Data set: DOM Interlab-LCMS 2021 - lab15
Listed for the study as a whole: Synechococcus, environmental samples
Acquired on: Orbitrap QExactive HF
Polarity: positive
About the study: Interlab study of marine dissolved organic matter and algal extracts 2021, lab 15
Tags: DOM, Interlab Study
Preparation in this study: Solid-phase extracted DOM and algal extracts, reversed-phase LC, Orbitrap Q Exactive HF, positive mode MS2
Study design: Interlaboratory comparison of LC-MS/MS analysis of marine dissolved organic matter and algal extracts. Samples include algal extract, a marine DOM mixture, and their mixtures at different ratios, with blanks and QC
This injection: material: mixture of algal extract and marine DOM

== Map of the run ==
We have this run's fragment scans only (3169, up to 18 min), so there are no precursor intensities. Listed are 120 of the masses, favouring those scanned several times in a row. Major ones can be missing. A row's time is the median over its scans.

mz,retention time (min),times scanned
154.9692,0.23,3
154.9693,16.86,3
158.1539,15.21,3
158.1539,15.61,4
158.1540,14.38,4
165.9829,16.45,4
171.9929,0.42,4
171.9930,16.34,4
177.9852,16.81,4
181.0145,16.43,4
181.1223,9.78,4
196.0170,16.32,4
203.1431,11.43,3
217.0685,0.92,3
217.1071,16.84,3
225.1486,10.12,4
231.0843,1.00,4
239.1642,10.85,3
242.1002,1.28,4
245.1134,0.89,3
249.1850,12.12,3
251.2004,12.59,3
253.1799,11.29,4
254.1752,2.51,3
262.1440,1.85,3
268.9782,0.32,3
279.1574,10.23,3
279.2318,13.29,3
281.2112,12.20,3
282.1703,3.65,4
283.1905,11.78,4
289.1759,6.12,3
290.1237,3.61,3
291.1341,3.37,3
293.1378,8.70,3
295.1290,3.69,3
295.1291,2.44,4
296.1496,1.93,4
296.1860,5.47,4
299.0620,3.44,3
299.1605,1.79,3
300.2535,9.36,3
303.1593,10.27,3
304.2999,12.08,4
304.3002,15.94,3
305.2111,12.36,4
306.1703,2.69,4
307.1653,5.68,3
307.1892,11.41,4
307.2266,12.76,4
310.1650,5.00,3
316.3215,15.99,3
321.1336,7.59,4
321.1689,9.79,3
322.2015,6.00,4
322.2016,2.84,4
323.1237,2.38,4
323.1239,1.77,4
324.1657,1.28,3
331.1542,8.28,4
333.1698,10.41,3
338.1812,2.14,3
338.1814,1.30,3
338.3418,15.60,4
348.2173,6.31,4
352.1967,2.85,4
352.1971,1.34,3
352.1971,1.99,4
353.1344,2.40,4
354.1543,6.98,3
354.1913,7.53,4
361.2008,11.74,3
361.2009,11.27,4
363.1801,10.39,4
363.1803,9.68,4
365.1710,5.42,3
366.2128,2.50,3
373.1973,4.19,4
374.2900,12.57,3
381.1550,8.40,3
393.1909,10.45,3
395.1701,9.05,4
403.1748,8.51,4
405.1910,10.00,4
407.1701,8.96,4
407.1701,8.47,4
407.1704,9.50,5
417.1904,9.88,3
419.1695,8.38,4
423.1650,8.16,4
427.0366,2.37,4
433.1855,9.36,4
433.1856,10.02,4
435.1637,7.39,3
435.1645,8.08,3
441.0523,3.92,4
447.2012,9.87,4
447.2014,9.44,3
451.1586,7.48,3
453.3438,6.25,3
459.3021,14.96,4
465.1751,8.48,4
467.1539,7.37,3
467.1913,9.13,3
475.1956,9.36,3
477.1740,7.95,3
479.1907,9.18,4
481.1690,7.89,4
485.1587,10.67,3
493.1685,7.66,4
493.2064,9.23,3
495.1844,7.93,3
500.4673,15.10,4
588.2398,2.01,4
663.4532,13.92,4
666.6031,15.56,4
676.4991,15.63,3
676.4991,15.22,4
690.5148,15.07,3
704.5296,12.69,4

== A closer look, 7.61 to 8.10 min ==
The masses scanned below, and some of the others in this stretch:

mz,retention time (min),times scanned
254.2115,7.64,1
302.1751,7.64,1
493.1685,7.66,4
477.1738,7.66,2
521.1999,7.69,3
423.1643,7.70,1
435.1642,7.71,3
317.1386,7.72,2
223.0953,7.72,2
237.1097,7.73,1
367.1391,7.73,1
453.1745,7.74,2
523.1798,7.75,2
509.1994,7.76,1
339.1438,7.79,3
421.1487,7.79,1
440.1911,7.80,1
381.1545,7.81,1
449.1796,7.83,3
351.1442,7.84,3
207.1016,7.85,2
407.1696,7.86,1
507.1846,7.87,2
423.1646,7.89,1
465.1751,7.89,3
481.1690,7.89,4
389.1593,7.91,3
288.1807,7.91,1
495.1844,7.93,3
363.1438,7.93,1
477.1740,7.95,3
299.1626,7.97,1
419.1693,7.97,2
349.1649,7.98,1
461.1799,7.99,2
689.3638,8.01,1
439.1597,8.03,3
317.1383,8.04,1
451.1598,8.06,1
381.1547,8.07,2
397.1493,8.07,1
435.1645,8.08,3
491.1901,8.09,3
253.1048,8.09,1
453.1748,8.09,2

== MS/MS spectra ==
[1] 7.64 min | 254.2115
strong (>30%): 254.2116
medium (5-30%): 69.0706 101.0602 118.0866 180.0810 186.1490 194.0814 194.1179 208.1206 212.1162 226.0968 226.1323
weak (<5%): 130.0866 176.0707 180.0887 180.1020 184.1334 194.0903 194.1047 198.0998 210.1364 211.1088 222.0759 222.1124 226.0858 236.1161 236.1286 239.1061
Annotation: Tentative composition C15H28NO2+. Confidence 0.84.
Annotated peaks: 69.0706: C5H9+ loss of C10H19NO2 | 101.0602: C5H9O2+ loss of C10H19N | 118.0866: C5H12NO2+ loss of C10H16 | 130.0866: C6H12NO2+ loss of C9H16 | 184.1334: C10H18NO2+ loss of C5H10 | 186.1490: C10H20NO2+ loss of C5H8 | 254.2116: precursor

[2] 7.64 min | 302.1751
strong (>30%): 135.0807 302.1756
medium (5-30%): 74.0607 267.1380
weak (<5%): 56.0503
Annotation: Tentatively 4-[2-[4-(3-amino-2-hydroxypropoxy)phenyl]propan-2-yl]phenol, CC(C)(c1ccc(O)cc1)c1ccc(OCC(O)CN)cc1 (C18H23NO3, [M+H]+). Confidence 0.60. Likely class: Benzene and substituted derivatives.
Annotated peaks: 56.0503: C3H6N+ | 74.0607: C3H8NO+ | 135.0807: C9H11O+ loss of C9H13NO2 | 267.1380: C18H19O2+ loss of H2O + NH3 | 302.1756: precursor
Structure candidates, most likely first: 4-[2-[4-(3-amino-2-hydroxypropoxy)phenyl]propan-2-yl]phenol, CC(C)(c1ccc(O)cc1)c1ccc(OCC(O)CN)cc1 as [M+H]+ 0.60 | 4-[2-[4-(oxiran-2-ylmethoxy)phenyl]propan-2-yl]phenol, CC(C)(c1ccc(O)cc1)c1ccc(OCC2CO2)cc1 as [M+NH4]+ 0.03 | none of these 0.37

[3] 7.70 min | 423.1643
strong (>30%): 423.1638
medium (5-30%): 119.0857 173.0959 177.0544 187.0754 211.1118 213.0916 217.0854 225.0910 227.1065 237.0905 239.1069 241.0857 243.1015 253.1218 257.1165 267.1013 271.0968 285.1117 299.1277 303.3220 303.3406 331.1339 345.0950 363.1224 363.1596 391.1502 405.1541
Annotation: Tentative composition C21H27O9+. A better scan would help confirm this. Confidence 0.78.
Annotated peaks: 119.0857: C9H11+ | 173.0959: C12H13O+ | 177.0544: C10H9O3+ | 187.0754: C12H11O2+ | 211.1118: C15H15O+ | 213.0916: C14H13O2+ | 225.0910: C15H13O2+ loss of C6H14O7 | 227.1065: C15H15O2+ loss of C6H12O7 | 239.1069: C16H15O2+ loss of C5H12O7 | 241.0857: C15H13O3+ loss of C6H14O6 | 243.1015: C15H15O3+ loss of C6H12O6 | 271.0968: C16H15O4+ loss of C5H12O5 | 299.1277: C18H19O4+ loss of C3H8O5 | 423.1638: precursor

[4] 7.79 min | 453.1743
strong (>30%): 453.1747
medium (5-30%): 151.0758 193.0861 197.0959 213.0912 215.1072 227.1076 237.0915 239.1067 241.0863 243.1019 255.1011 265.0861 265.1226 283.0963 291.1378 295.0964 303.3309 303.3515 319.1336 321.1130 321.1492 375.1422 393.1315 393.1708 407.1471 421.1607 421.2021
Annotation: Tentative composition C22H29O10+. Another ion of the same compound would help confirm this.

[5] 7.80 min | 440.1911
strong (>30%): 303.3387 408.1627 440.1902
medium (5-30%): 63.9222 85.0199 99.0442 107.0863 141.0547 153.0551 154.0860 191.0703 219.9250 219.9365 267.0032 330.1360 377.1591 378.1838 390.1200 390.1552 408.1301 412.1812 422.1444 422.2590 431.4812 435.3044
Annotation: Tentative composition C21H30NO9+. Another ion of the same compound would help confirm this.

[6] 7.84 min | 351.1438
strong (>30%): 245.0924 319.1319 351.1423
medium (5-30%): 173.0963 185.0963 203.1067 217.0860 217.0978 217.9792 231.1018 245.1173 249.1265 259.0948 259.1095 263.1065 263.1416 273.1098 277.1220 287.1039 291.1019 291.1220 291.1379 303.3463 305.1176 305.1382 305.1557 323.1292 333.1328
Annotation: Mass differences fit CH2O2 to 305.1382.

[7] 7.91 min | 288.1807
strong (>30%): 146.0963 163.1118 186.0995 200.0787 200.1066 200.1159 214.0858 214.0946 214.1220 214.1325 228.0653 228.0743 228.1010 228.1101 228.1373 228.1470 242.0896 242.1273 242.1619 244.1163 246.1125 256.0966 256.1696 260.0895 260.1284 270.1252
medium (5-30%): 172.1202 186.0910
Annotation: By mass alone: 172.1202 C6H14N5O+.

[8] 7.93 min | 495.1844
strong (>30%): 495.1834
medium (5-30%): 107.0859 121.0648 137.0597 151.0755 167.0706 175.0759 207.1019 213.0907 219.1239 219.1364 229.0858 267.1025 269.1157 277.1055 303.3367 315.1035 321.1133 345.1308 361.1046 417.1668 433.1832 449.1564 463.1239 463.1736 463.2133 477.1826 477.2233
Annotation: By mass alone: 121.0648 C8H9O+, 107.0859 C8H11+.

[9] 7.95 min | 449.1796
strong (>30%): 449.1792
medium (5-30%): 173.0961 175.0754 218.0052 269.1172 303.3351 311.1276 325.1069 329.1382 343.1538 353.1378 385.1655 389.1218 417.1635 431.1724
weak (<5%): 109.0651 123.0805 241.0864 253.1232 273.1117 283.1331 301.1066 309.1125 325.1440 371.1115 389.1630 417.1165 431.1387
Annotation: Tentative composition C23H29O9+. A better scan would help confirm this.

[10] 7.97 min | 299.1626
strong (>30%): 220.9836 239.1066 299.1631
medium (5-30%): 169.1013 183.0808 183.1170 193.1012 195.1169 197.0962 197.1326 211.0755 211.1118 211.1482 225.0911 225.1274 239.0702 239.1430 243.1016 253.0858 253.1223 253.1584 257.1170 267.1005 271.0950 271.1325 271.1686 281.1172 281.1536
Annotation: Likely calcium adduct ion: CaC11H28N2O3Na+. Confidence 0.56.

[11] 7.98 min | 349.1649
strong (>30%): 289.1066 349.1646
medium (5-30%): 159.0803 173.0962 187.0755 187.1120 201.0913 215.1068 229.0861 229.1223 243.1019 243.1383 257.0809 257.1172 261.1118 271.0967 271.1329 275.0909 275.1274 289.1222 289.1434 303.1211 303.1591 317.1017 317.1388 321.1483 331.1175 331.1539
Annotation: Likely formula C19H24O6 ([M+H]+, ion C19H25O6+). Confidence 0.85.
Annotated peaks: 159.0803: C11H11O+ loss of C8H14O5 | 173.0962: C12H13O+ loss of C7H12O5 | 187.0755: C12H11O2+ loss of C7H14O4 | 187.1120: C13H15O+ loss of C6H10O5 | 201.0913: C13H13O2+ loss of C6H12O4 | 215.1068: C14H15O2+ loss of C5H10O4 | 229.0861: C14H13O3+ loss of C5H12O3 | 229.1223: C15H17O2+ loss of C4H8O4 | 243.1019: C15H15O3+ loss of C4H10O3 | 243.1383: C16H19O2+ loss of C3H6O4 | 257.1172: C16H17O3+ loss of C3H8O3 | 271.0967: C16H15O4+ | 271.1329: C17H19O3+ loss of C2H6O3 | 289.1434: C17H21O4+ loss of C2H4O2 | 303.1591: C18H23O4+ loss of CH2O2 | 317.1388: C18H21O5+ loss of CH4O | 331.1539: C19H23O5+ loss of H2O | 349.1646: precursor

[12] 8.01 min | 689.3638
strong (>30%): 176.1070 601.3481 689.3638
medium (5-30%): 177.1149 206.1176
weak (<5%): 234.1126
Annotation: Ranked ion formulas (unconfirmed): C36H53N2O11+ 0.16.

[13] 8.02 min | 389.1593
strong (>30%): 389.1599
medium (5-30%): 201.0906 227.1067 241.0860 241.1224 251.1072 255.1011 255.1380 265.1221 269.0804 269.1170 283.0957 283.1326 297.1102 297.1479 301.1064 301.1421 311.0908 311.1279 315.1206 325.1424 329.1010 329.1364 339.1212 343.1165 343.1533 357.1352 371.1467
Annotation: The ion is C21H25O7+.

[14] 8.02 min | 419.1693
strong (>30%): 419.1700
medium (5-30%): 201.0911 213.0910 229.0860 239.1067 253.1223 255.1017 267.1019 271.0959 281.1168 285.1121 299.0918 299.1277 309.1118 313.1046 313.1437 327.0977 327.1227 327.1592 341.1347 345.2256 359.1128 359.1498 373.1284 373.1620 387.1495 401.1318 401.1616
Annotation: Likely formula C22H26O8 ([M+H]+, ion C22H27O8+). A better scan would help confirm this. Confidence 0.80.
Annotated peaks: 201.0911: C13H13O2+ | 213.0910: C14H13O2+ | 229.0860: C14H13O3+ loss of C8H14O5 | 239.1067: C16H15O2+ loss of C6H12O6 | 253.1223: C17H17O2+ loss of C5H10O6 | 255.1017: C16H15O3+ loss of C6H12O5 | 267.1019: C17H15O3+ loss of C5H12O5 | 285.1121: C17H17O4+ loss of C5H10O4 | 299.0918: C17H15O5+ loss of C5H12O3 | 299.1277: C18H19O4+ loss of C4H8O4 | 313.1437: C19H21O4+ loss of C3H6O4 | 327.1227: C19H19O5+ loss of C3H8O3 | 327.1592: C20H23O4+ loss of C2H4O4 | 359.1128: C19H19O7+ loss of C3H8O | 359.1498: C20H23O6+ loss of C2H4O2 | 373.1284: C20H21O7+ loss of C2H6O | 401.1616: C22H25O7+ loss of H2O | 419.1700: precursor

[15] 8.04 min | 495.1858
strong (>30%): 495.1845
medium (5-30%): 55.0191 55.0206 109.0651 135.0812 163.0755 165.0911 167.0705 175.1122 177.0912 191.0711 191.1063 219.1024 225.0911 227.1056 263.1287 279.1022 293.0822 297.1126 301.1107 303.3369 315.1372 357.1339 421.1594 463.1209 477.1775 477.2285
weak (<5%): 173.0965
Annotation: Tentative composition C24H31O11+. Confidence 0.69.
Annotated peaks: 109.0651: C7H9O+ | 135.0812: C9H11O+ | 163.0755: C10H11O2+ | 165.0911: C10H13O2+ | 167.0705: C9H11O3+ | 173.0965: C12H13O+ | 175.1122: C12H15O+ | 177.0912: C11H13O2+ | 191.0711: C11H11O3+ | 191.1063: C12H15O2+ | 219.1024: C13H15O3+ | 225.0911: C15H13O2+ | 263.1287: C15H19O4+ | 297.1126: C18H17O4+ loss of C6H14O7 | 357.1339: C20H21O6+ loss of C4H10O5 | 477.1775: C24H29O10+ loss of H2O | 495.1845: precursor

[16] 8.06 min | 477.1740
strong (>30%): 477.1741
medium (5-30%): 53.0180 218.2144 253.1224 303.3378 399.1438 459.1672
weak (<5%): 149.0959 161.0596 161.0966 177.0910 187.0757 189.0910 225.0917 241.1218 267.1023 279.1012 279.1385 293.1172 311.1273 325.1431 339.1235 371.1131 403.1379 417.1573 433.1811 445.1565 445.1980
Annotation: Tentative composition C24H29O10+. A better scan would help confirm this. Confidence 0.77.
Annotated peaks: 149.0959: C10H13O+ | 161.0596: C10H9O2+ | 161.0966: C11H13O+ | 177.0910: C11H13O2+ | 187.0757: C12H11O2+ | 189.0910: C12H13O2+ | 225.0917: C15H13O2+ | 253.1224: C17H17O2+ | 267.1023: C17H15O3+ | 279.1385: C19H19O2+ loss of C5H10O8 | 293.1172: C19H17O3+ loss of C5H12O7 | 339.1235: C20H19O5+ loss of C4H10O5 | 371.1131: C20H19O7+ loss of C4H10O3 | 399.1438: C22H23O7+ loss of C2H6O3 | 459.1672: C24H27O9+ loss of H2O | 477.1741: precursor

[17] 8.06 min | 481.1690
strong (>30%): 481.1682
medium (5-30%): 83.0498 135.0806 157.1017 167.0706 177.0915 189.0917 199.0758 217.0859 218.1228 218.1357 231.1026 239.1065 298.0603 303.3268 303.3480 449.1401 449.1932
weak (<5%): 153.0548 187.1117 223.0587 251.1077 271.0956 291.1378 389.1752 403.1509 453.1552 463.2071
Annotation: By mass alone: 157.1017 C12H13+, 153.0548 C8H9O3+, 135.0806 C9H11O+, 83.0498 C5H7O+.

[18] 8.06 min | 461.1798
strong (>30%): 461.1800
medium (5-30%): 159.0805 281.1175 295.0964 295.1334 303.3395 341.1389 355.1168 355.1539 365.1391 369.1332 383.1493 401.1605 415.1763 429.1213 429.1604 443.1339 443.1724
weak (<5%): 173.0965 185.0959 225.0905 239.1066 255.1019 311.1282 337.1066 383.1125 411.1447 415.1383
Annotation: Tentative composition C24H29O9+. Confidence 0.55.
Annotated peaks: 159.0805: C11H11O+ | 173.0965: C12H13O+ | 185.0959: C13H13O+ | 239.1066: C16H15O2+ | 255.1019: C16H15O3+ | 281.1175: C18H17O3+ loss of C6H12O6 | 295.0964: C18H15O4+ loss of C6H14O5 | 295.1334: C19H19O3+ loss of C5H10O6 | 311.1282: C19H19O4+ loss of C5H10O5 | 341.1389: C20H21O5+ loss of C4H8O4 | 355.1539: C21H23O5+ loss of C3H6O4 | 365.1391: C22H21O5+ | 369.1332: C21H21O6+ loss of C3H8O3 | 383.1125: C21H19O7+ | 383.1493: C22H23O6+ loss of C2H6O3 | 401.1605: C22H25O7+ loss of C2H4O2 | 411.1447: C23H23O7+ | 415.1763: C23H27O7+ loss of CH2O2 | 443.1724: C24H27O8+ loss of H2O | 461.1800: precursor

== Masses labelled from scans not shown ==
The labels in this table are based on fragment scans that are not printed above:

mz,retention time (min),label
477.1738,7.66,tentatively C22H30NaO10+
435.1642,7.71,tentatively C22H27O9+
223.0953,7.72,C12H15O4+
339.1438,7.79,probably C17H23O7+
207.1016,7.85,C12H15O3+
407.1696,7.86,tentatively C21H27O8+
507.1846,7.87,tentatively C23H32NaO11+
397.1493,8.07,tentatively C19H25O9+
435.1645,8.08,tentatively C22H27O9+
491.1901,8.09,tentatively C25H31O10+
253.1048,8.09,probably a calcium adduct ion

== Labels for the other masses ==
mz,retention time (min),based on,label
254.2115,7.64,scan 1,tentatively C15H28NO2+
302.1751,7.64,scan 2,"tentatively 4-[2-[4-(3-amino-2-hydroxypropoxy)phenyl]propan-2-yl]phenol, C18H23NO3 [M+H]+, usually a lab contaminant"
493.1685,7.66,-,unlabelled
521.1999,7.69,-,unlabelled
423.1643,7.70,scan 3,tentatively C21H27O9+
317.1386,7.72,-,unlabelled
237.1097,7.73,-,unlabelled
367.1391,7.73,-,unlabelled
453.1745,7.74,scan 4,tentatively C22H29O10+
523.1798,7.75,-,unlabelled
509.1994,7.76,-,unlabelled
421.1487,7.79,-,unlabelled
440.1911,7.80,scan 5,tentatively C21H30NO9+
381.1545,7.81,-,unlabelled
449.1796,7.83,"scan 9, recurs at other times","tentatively C23H29O9+ (perhaps background, or a peak's tail)"
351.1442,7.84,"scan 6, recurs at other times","unlabelled (perhaps background, or a peak's tail)"
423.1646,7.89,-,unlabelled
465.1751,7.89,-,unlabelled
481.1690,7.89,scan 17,unlabelled
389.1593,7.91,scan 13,probably C21H25O7+
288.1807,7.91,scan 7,unlabelled
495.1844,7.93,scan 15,tentatively C24H31O11+
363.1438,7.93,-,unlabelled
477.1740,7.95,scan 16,tentatively C24H29O10+
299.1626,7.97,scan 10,probably a calcium adduct ion
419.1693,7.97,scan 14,probably C22H26O8 [M+H]+
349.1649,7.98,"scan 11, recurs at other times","probably C19H24O6 [M+H]+ (perhaps background, or a peak's tail)"
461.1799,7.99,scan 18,tentatively C24H29O9+
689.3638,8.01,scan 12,unlabelled
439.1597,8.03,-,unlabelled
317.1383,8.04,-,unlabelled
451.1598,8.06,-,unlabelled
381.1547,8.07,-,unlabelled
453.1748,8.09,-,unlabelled